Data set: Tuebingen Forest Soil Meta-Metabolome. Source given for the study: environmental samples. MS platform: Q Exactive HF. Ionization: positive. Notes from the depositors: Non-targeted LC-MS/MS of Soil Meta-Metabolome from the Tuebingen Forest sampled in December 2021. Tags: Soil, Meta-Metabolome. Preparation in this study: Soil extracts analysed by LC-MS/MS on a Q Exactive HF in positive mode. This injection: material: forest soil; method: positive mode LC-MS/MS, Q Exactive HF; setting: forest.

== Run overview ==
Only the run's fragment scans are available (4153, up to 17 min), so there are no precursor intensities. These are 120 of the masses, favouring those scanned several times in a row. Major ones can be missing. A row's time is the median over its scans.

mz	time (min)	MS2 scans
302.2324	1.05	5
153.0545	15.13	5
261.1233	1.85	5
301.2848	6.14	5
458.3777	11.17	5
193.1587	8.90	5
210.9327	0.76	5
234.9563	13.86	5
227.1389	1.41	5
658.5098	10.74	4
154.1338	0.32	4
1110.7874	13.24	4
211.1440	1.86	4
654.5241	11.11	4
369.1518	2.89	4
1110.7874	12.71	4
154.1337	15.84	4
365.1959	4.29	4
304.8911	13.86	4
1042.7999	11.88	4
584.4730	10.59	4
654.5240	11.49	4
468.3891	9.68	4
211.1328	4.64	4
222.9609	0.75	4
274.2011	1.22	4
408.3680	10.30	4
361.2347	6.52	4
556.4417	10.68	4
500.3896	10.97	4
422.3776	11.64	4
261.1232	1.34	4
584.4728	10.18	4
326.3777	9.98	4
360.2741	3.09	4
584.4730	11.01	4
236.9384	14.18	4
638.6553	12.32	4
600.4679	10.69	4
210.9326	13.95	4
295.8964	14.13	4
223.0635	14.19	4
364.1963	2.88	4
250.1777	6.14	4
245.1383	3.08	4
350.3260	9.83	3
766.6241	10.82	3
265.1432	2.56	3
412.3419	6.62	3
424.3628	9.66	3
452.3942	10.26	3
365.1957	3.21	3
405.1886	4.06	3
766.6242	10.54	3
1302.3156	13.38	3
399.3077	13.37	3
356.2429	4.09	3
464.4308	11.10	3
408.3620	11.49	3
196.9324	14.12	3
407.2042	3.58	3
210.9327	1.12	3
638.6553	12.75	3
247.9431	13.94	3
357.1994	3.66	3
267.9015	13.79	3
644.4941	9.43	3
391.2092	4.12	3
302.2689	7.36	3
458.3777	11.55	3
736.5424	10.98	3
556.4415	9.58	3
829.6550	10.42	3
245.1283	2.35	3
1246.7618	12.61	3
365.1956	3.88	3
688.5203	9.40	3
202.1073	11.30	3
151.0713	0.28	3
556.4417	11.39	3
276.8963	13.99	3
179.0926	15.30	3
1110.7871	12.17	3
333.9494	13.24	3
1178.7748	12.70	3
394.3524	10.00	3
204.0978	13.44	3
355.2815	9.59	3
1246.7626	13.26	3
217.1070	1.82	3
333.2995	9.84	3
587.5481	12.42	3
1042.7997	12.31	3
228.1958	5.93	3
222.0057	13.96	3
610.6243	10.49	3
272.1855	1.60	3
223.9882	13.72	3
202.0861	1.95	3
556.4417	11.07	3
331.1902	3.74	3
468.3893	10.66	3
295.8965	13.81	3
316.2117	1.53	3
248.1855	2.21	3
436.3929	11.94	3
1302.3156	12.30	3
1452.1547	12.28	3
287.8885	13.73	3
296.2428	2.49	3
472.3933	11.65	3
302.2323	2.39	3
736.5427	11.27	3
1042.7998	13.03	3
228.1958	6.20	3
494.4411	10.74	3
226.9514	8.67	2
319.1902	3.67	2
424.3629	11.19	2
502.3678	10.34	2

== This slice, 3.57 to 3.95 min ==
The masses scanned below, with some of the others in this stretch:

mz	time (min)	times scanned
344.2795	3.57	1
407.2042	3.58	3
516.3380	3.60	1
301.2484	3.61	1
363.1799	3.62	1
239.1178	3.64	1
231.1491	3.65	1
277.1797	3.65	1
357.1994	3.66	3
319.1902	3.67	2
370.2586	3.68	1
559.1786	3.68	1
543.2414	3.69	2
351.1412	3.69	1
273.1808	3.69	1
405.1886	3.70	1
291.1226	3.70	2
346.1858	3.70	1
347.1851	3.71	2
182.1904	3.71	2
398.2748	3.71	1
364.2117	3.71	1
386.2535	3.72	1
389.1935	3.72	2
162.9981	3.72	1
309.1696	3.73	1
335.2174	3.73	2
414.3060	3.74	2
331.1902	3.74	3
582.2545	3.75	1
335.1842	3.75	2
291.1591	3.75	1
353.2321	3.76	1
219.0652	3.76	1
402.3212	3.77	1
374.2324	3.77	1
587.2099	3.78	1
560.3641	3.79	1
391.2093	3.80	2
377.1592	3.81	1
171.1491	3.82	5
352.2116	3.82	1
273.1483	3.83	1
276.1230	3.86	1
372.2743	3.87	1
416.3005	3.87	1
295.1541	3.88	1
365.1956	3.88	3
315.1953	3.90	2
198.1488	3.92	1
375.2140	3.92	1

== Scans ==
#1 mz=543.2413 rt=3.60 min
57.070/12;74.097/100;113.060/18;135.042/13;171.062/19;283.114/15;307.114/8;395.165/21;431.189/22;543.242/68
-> Ion formula probably C24H40NaO12+. This ion alone may not settle the call.

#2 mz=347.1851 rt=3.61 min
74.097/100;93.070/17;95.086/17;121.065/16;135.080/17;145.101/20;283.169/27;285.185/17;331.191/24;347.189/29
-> Ion formula C20H27O5+; adduct and structure open.
Peaks:
93.070 C7H9+
95.086 C7H11+
121.065 C8H9O+
135.080 C9H11O+
145.101 C11H13+
283.169 C19H23O2+ (CH2O2 + H2O lost)
285.185 C19H25O2+ (CH2O3 lost)
347.189 C20H27O5+ (precursor)

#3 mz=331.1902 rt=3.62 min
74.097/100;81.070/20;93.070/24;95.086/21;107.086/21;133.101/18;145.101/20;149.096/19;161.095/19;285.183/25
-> Ion formula C20H27O4+; adduct and structure open.
Peaks:
81.070 C6H9+
93.070 C7H9+
95.086 C7H11+
107.086 C8H11+
133.101 C10H13+
145.101 C11H13+
149.096 C10H13O+

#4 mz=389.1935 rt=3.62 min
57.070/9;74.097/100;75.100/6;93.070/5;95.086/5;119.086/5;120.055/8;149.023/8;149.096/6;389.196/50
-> Ion C20H30NaO6+, likely [M+Na]+ of C20H30O6; structure open. Some main peaks are unassigned, so the spectrum may be mixed.

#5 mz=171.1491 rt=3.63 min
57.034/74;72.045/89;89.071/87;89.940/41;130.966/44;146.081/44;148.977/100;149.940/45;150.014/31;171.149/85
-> Ion C9H19N2O+, likely [M+H]+ of C9H18N2O; structure open. Some main peaks are unassigned, so the spectrum may be mixed.

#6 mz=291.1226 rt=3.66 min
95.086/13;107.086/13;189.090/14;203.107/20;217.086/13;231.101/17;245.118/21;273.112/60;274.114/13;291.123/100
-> Ion C16H19O5+, likely [M+H]+ of C16H18O5; structure open.
Peaks:
95.086 C7H11+
107.086 C8H11+
203.107 C13H15O2+ (C3H4O3 lost)
217.086 C13H13O3+ (C3H6O2 lost)
231.101 C14H15O3+ (C2H4O2 lost)
245.118 C15H17O3+ (CH2O2 lost)
273.112 C16H17O4+ (H2O lost)
291.123 C16H19O5+ (precursor)

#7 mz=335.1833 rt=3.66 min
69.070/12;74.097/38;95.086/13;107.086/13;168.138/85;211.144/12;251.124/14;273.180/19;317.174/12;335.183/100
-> Mass differences fit H2O to 317.174. Fragments with one fitting formula: 107.086 C8H11+, 95.086 C7H11+, 74.097 C4H12N+, 69.070 C5H9+.

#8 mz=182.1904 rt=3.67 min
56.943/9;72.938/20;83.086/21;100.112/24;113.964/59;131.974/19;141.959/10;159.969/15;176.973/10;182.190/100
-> Ion formula probably C12H24N+.

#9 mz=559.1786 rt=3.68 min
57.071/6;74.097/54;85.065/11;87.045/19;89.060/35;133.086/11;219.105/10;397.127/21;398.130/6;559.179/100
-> Mass differences fit C6H10O5 to 397.127. Fragments with one fitting formula: 133.086 C6H13O3+, 89.060 C4H9O2+, 87.045 C4H7O2+, 85.065 C5H9O+, 74.097 C4H12N+.

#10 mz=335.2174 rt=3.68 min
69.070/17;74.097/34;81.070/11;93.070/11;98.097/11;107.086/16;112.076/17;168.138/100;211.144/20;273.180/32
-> Fragments with one fitting formula: 112.076 C6H10NO+, 107.086 C8H11+, 98.097 C6H12N+, 93.070 C7H9+, 81.070 C6H9+, 74.097 C4H12N+, 69.070 C5H9+.

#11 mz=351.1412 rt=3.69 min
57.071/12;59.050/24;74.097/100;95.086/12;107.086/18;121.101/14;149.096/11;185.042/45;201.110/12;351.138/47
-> Ion C16H24NaO7+, likely [M+Na]+ of C16H24O7; structure open.
Peaks:
57.071 C4H9+
59.050 C3H7O+
95.086 C7H11+
107.086 C8H11+
121.101 C9H13+
149.096 C10H13O+
185.042 C6H10NaO5+
201.110 C8H18NaO4+

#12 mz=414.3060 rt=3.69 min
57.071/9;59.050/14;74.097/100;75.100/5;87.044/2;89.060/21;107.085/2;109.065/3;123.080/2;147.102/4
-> Ion formula probably C19H44NO8+.
Peaks:
57.071 C4H9+
59.050 C3H7O+
89.060 C4H9O2+
147.102 C7H15O3+

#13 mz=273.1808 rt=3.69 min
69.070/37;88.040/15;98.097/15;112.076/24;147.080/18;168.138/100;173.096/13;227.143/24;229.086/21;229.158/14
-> Ion formula probably C13H25N2O4+. The call may need more than this one scan.
Chance of each structure for C13H24N2O4 [M+H]+:
COC(=O)CCCCCNC(=O)CCCCC(N)=O (in silico), p=0.13
none of these, p=0.87
Peaks:
69.070 C5H9+
88.040 C3H6NO2+
98.097 C6H12N+
112.076 C6H10NO+
147.080 C10H11O+
168.138 C10H18NO+
173.096 C12H13O+

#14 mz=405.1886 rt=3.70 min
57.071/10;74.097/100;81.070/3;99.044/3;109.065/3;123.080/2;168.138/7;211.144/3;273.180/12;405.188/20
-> Ion formula probably C20H30NaO7+. This ion alone may not settle the call. Some main peaks are unassigned, so the spectrum may be mixed.

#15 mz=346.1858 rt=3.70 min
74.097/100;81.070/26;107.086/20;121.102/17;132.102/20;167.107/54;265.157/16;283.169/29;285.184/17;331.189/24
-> Elutes with scan 11, and the two masses fit one molecule, C16H24O7, as [M+Na]+ there and [M+NH4]+ here. The ion is then C16H28NO7+.
Peaks:
74.097 C4H12N+
81.070 C6H9+
107.086 C8H11+
121.102 C9H13+
132.102 C6H14NO2+
167.107 C10H15O2+

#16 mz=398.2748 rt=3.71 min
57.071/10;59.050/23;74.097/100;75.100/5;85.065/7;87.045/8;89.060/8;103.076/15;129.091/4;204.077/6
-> Fragments with one fitting formula: 103.076 C5H11O2+, 89.060 C4H9O2+, 87.045 C4H7O2+, 85.065 C5H9O+, 74.097 C4H12N+. Candidate ion formulas, none certain: C18H40NO8+ 0.33.

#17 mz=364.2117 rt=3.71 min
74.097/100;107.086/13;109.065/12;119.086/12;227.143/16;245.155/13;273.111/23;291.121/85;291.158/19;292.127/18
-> Ion formula probably C20H30NO5+.
Peaks:
107.086 C8H11+
109.065 C7H9O+
119.086 C9H11+
227.143 C16H19O+
245.155 C16H21O2+

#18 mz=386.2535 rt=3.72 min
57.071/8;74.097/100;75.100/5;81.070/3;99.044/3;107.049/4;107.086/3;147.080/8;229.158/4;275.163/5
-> Ion formula C20H36NO6+; adduct and structure open.
Peaks:
57.071 C4H9+
107.049 C7H7O+
147.080 C10H11O+

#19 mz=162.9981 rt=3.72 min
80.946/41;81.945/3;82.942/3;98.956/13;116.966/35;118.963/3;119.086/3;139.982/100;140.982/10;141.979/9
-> Likely inorganic or metal-containing ion.

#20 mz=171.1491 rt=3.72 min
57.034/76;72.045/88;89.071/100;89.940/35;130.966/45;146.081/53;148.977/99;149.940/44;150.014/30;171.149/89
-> Ion C9H19N2O+, likely [M+H]+ of C9H18N2O; structure open. Some main peaks are unassigned, so the spectrum may be mixed.

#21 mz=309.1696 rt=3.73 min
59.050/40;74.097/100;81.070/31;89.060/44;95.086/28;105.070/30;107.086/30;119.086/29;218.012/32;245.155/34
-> Ion C17H25O5+, likely [M+H]+ of C17H24O5; structure open.
Peaks:
59.050 C3H7O+
81.070 C6H9+
95.086 C7H11+
105.070 C8H9+
107.086 C8H11+
119.086 C9H11+
245.155 C16H21O2+ (CH2O2 + H2O lost)

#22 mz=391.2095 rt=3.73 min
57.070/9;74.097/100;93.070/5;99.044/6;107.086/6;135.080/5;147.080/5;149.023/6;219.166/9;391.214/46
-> Ion C20H32NaO6+, likely [M+Na]+ of C20H32O6; structure open. Some main peaks are unassigned, so the spectrum may be mixed.

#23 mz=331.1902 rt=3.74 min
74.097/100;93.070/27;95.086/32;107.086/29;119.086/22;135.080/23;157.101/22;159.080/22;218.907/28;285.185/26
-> Elutes with scan 4, and together they fit one molecule, C20H30O6, as [M+Na]+ there and [M+H-2H2O]+ here. The ion is then C20H27O4+.
Chance of each structure for C20H26O4 [M+H]+:
Sarcostolide C, CC1=CC(=O)CC2=CC(OC2=O)C(C(C)C)CC(=O)C(C)=CCC1, p=0.15
none of these, p=0.85
Peaks:
93.070 C7H9+
95.086 C7H11+
107.086 C8H11+
119.086 C9H11+
135.080 C9H11O+
157.101 C12H13+
159.080 C11H11O+
285.185 C19H25O2+ (CH2O2 lost)

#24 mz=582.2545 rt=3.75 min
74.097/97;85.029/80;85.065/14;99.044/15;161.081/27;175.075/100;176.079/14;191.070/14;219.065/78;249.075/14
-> Ion formula probably C28H40NO12+.
Peaks:
85.029 C4H5O2+
85.065 C5H9O+
99.044 C5H7O2+
161.081 C7H13O4+
175.075 C11H11O2+
191.070 C11H11O3+

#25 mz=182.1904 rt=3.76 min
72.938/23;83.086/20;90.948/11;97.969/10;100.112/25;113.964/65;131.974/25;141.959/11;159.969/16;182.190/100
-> Ion formula probably C12H24N+. Some main peaks are unassigned, so the spectrum may be mixed.

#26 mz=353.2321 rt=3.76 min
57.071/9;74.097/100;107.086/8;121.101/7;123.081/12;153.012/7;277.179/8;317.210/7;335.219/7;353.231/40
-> Ion C20H33O5+, likely [M+H]+ of C20H32O5; structure open. Some main peaks are unassigned, so the spectrum may be mixed.

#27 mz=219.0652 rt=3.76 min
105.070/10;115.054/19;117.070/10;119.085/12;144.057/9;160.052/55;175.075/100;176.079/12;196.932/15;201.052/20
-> Ion C12H11O4+, likely [M+H]+ of C12H10O4; structure open.
Chance of each structure for C12H10O4 [M+H]+:
4-hydroxy-7-methoxynaphthalene-2-carboxylic acid, COc1ccc2c(O)cc(C(=O)O)cc2c1, p=0.14
4-hydroxy-8-methoxynaphthalene-2-carboxylic acid, COc1cccc2c(O)cc(C(=O)O)cc12, p=0.08
3-hydroxy-7-methoxynaphthalene-1-carboxylic acid, COc1ccc2cc(O)cc(C(=O)O)c2c1, p=0.07
COc1cc(C(=O)O)cc2cccc(O)c12, p=0.03
none of these, p=0.68
Peaks:
105.070 C8H9+
115.054 C9H7+
117.070 C9H9+
119.085 C9H11+ (C3O4 lost)
160.052 C10H8O2+•
175.075 C11H11O2+ (CO2 lost)

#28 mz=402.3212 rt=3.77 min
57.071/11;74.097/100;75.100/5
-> Ion formula probably C22H44NO5+.
Peaks:
57.071 C4H9+
74.097 C4H12N+

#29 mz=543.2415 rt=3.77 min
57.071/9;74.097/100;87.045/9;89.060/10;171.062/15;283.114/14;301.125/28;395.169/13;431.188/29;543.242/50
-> Fragments with one fitting formula: 89.060 C4H9O2+, 87.045 C4H7O2+, 74.097 C4H12N+.

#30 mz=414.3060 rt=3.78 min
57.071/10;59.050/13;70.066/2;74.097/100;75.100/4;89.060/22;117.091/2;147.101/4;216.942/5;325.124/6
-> Ion formula probably C19H44NO8+.
Peaks:
57.071 C4H9+
59.050 C3H7O+
89.060 C4H9O2+
147.101 C7H15O3+

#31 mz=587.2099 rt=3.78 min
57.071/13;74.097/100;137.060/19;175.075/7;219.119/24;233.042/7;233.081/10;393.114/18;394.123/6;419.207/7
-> Fragments with one fitting formula: 74.097 C4H12N+.

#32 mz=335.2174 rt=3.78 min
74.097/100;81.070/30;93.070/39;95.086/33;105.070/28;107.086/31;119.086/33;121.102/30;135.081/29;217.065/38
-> Fragments with one fitting formula: 135.081 C9H11O+, 121.102 C9H13+, 119.086 C9H11+, 107.086 C8H11+, 105.070 C8H9+, 95.086 C7H11+, 93.070 C7H9+, 81.070 C6H9+, 74.097 C4H12N+.

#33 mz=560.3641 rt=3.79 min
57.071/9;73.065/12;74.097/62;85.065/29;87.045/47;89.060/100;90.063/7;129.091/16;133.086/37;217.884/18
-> Candidate ion formulas, none certain: C25H54NO12+ 0.51. Under C25H54NO12+: assigned ions: 133.086 C6H13O3+, 129.091 C7H13O2+, 89.060 C4H9O2+, 87.045 C4H7O2+, 85.065 C5H9O+, 73.065 C4H9O+, 57.071 C4H9+.

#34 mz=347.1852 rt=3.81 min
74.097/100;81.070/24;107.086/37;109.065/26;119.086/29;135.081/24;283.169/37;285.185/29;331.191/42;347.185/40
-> Ion formula C20H27O5+; adduct and structure open.
Peaks:
81.070 C6H9+
107.086 C8H11+
109.065 C7H9O+
119.086 C9H11+
135.081 C9H11O+
283.169 C19H23O2+ (CH2O2 + H2O lost)
347.185 C20H27O5+ (precursor)

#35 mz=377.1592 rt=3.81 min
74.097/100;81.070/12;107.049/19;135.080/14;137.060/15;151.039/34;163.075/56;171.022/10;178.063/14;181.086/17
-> Ion formula probably C20H25O7+.
Chance of each structure for C20H24O7 [M+H]+:
COc1cc(C(O)C(CO)Oc2ccc(C=CCO)cc2OC)ccc1O, p=0.17
none of these, p=0.83
Peaks:
81.070 C6H9+
107.049 C7H7O+
135.080 C9H11O+
137.060 C8H9O2+
151.039 C8H7O3+
163.075 C10H11O2+
178.063 C10H10O3+•
181.086 C10H13O3+

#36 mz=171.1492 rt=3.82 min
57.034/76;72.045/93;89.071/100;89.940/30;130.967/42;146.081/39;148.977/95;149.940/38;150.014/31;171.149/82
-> Ion C9H19N2O+, likely [M+H]+ of C9H18N2O; structure open. Some main peaks are unassigned, so the spectrum may be mixed.

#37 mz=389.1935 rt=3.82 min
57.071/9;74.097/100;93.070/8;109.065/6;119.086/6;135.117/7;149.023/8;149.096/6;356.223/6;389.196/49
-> Ion C20H30NaO6+, likely [M+Na]+ of C20H30O6; structure open. Some main peaks are unassigned, so the spectrum may be mixed.

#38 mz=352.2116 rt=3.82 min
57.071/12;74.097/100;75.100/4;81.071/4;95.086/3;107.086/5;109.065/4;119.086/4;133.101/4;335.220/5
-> Ion formula probably C19H30NO5+.
Peaks:
57.071 C4H9+
74.097 C4H12N+
81.071 C6H9+
107.086 C8H11+
109.065 C7H9O+

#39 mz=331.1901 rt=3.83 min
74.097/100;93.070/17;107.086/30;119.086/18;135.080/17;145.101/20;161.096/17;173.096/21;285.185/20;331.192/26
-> This mass peaks at the same time as that of scan 4, and the two masses fit one molecule, C20H30O6, as [M+Na]+ there and [M+H-2H2O]+ here. The ion is then C20H27O4+.
Peaks:
93.070 C7H9+
107.086 C8H11+
119.086 C9H11+
135.080 C9H11O+
145.101 C11H13+
161.096 C11H13O+
173.096 C12H13O+
285.185 C19H25O2+ (CH2O2 lost)
331.192 C20H27O4+ (precursor)

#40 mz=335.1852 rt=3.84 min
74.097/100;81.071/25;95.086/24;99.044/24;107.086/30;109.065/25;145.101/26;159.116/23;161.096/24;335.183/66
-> Fragments with one fitting formula: 109.065 C7H9O+, 107.086 C8H11+, 99.044 C5H7O2+, 95.086 C7H11+, 81.071 C6H9+, 74.097 C4H12N+.

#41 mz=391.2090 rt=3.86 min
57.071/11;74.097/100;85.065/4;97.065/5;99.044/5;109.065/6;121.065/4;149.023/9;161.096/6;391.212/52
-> Ion C20H32NaO6+, likely [M+Na]+ of C20H32O6; structure open. Some main peaks are unassigned, so the spectrum may be mixed.

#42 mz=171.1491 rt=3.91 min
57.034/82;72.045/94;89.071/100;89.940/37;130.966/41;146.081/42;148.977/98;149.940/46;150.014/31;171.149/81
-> Ion C9H19N2O+, likely [M+H]+ of C9H18N2O; structure open. Some main peaks are unassigned, so the spectrum may be mixed.

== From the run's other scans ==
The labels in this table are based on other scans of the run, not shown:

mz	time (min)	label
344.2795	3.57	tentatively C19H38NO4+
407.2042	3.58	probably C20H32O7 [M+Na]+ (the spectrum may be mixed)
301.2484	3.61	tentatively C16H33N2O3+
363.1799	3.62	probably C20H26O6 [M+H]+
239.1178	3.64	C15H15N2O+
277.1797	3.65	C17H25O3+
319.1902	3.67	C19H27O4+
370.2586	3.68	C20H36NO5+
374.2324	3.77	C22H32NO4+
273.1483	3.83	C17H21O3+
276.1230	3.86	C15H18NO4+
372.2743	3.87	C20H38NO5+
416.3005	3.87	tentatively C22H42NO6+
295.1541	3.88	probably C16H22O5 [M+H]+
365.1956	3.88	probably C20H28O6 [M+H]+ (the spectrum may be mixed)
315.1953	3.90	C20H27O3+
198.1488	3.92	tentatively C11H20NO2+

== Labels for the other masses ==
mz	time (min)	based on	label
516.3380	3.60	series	probably an ethoxylated polymer, one of a series 44.026 Da apart in neutral mass
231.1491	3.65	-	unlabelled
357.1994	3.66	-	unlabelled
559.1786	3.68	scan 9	unlabelled
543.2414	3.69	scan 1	tentatively C24H40NaO12+
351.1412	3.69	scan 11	probably C16H24O7 [M+Na]+
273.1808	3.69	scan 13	tentatively C13H25N2O4+
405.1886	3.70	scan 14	tentatively C20H30NaO7+ (the spectrum may be mixed)
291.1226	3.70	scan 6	probably C16H18O5 [M+H]+
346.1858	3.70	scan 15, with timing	probably [M+NH4]+ of the molecule that gives 351.1412 (C16H24O7)
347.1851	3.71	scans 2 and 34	C20H27O5+
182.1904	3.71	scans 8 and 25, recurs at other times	tentatively C12H24N+ (perhaps background, or a peak's tail)
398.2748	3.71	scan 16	unlabelled
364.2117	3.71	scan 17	tentatively C20H30NO5+
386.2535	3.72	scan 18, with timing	probably [M+NH4]+ of the molecule that gives 391.2093 (C20H32O6)
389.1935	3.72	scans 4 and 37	probably C20H30O6 [M+Na]+ (the spectrum may be mixed)
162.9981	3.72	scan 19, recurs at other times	probably an inorganic or metal-containing ion (perhaps background, or a peak's tail)
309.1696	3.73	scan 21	probably C17H24O5 [M+H]+
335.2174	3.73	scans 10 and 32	unlabelled
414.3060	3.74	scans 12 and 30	tentatively C19H44NO8+
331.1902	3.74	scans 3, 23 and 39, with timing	probably [M+H-2H2O]+ of the molecule that gives 389.1935 (C20H30O6)
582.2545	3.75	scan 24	tentatively C28H40NO12+
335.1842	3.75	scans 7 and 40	unlabelled
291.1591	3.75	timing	probably [M+H-H2O]+ of the molecule that gives 309.1696 (C17H24O5)
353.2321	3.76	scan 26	probably C20H32O5 [M+H]+ (the spectrum may be mixed)
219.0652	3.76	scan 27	probably C12H10O4 [M+H]+
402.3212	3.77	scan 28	tentatively C22H44NO5+
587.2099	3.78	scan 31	unlabelled
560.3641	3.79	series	probably an ethoxylated polymer, one of a series 44.026 Da apart in neutral mass
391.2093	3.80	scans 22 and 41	probably C20H32O6 [M+Na]+ (the spectrum may be mixed)
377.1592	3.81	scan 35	tentatively C20H25O7+
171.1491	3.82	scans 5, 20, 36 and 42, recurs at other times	probably C9H18N2O [M+H]+ (the spectrum may be mixed) (perhaps background, or a peak's tail)
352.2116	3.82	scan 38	tentatively C19H30NO5+
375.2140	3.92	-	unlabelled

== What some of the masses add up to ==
- At 3.69 min, 2 masses probably come from one molecule, C16H24O7: 351.1412 [M+Na]+ and 346.1858 [M+NH4]+.
- At 3.72 min, 2 masses probably come from one molecule, C20H30O6: 389.1935 [M+Na]+ and 331.1902 [M+H-2H2O]+.
- At 3.73 min, 2 masses probably come from one molecule, C17H24O5: 309.1696 [M+H]+ and 291.1591 [M+H-H2O]+.
- At 3.80 min, 2 masses probably come from one molecule, C20H32O6: 391.2093 [M+Na]+ and 386.2535 [M+NH4]+.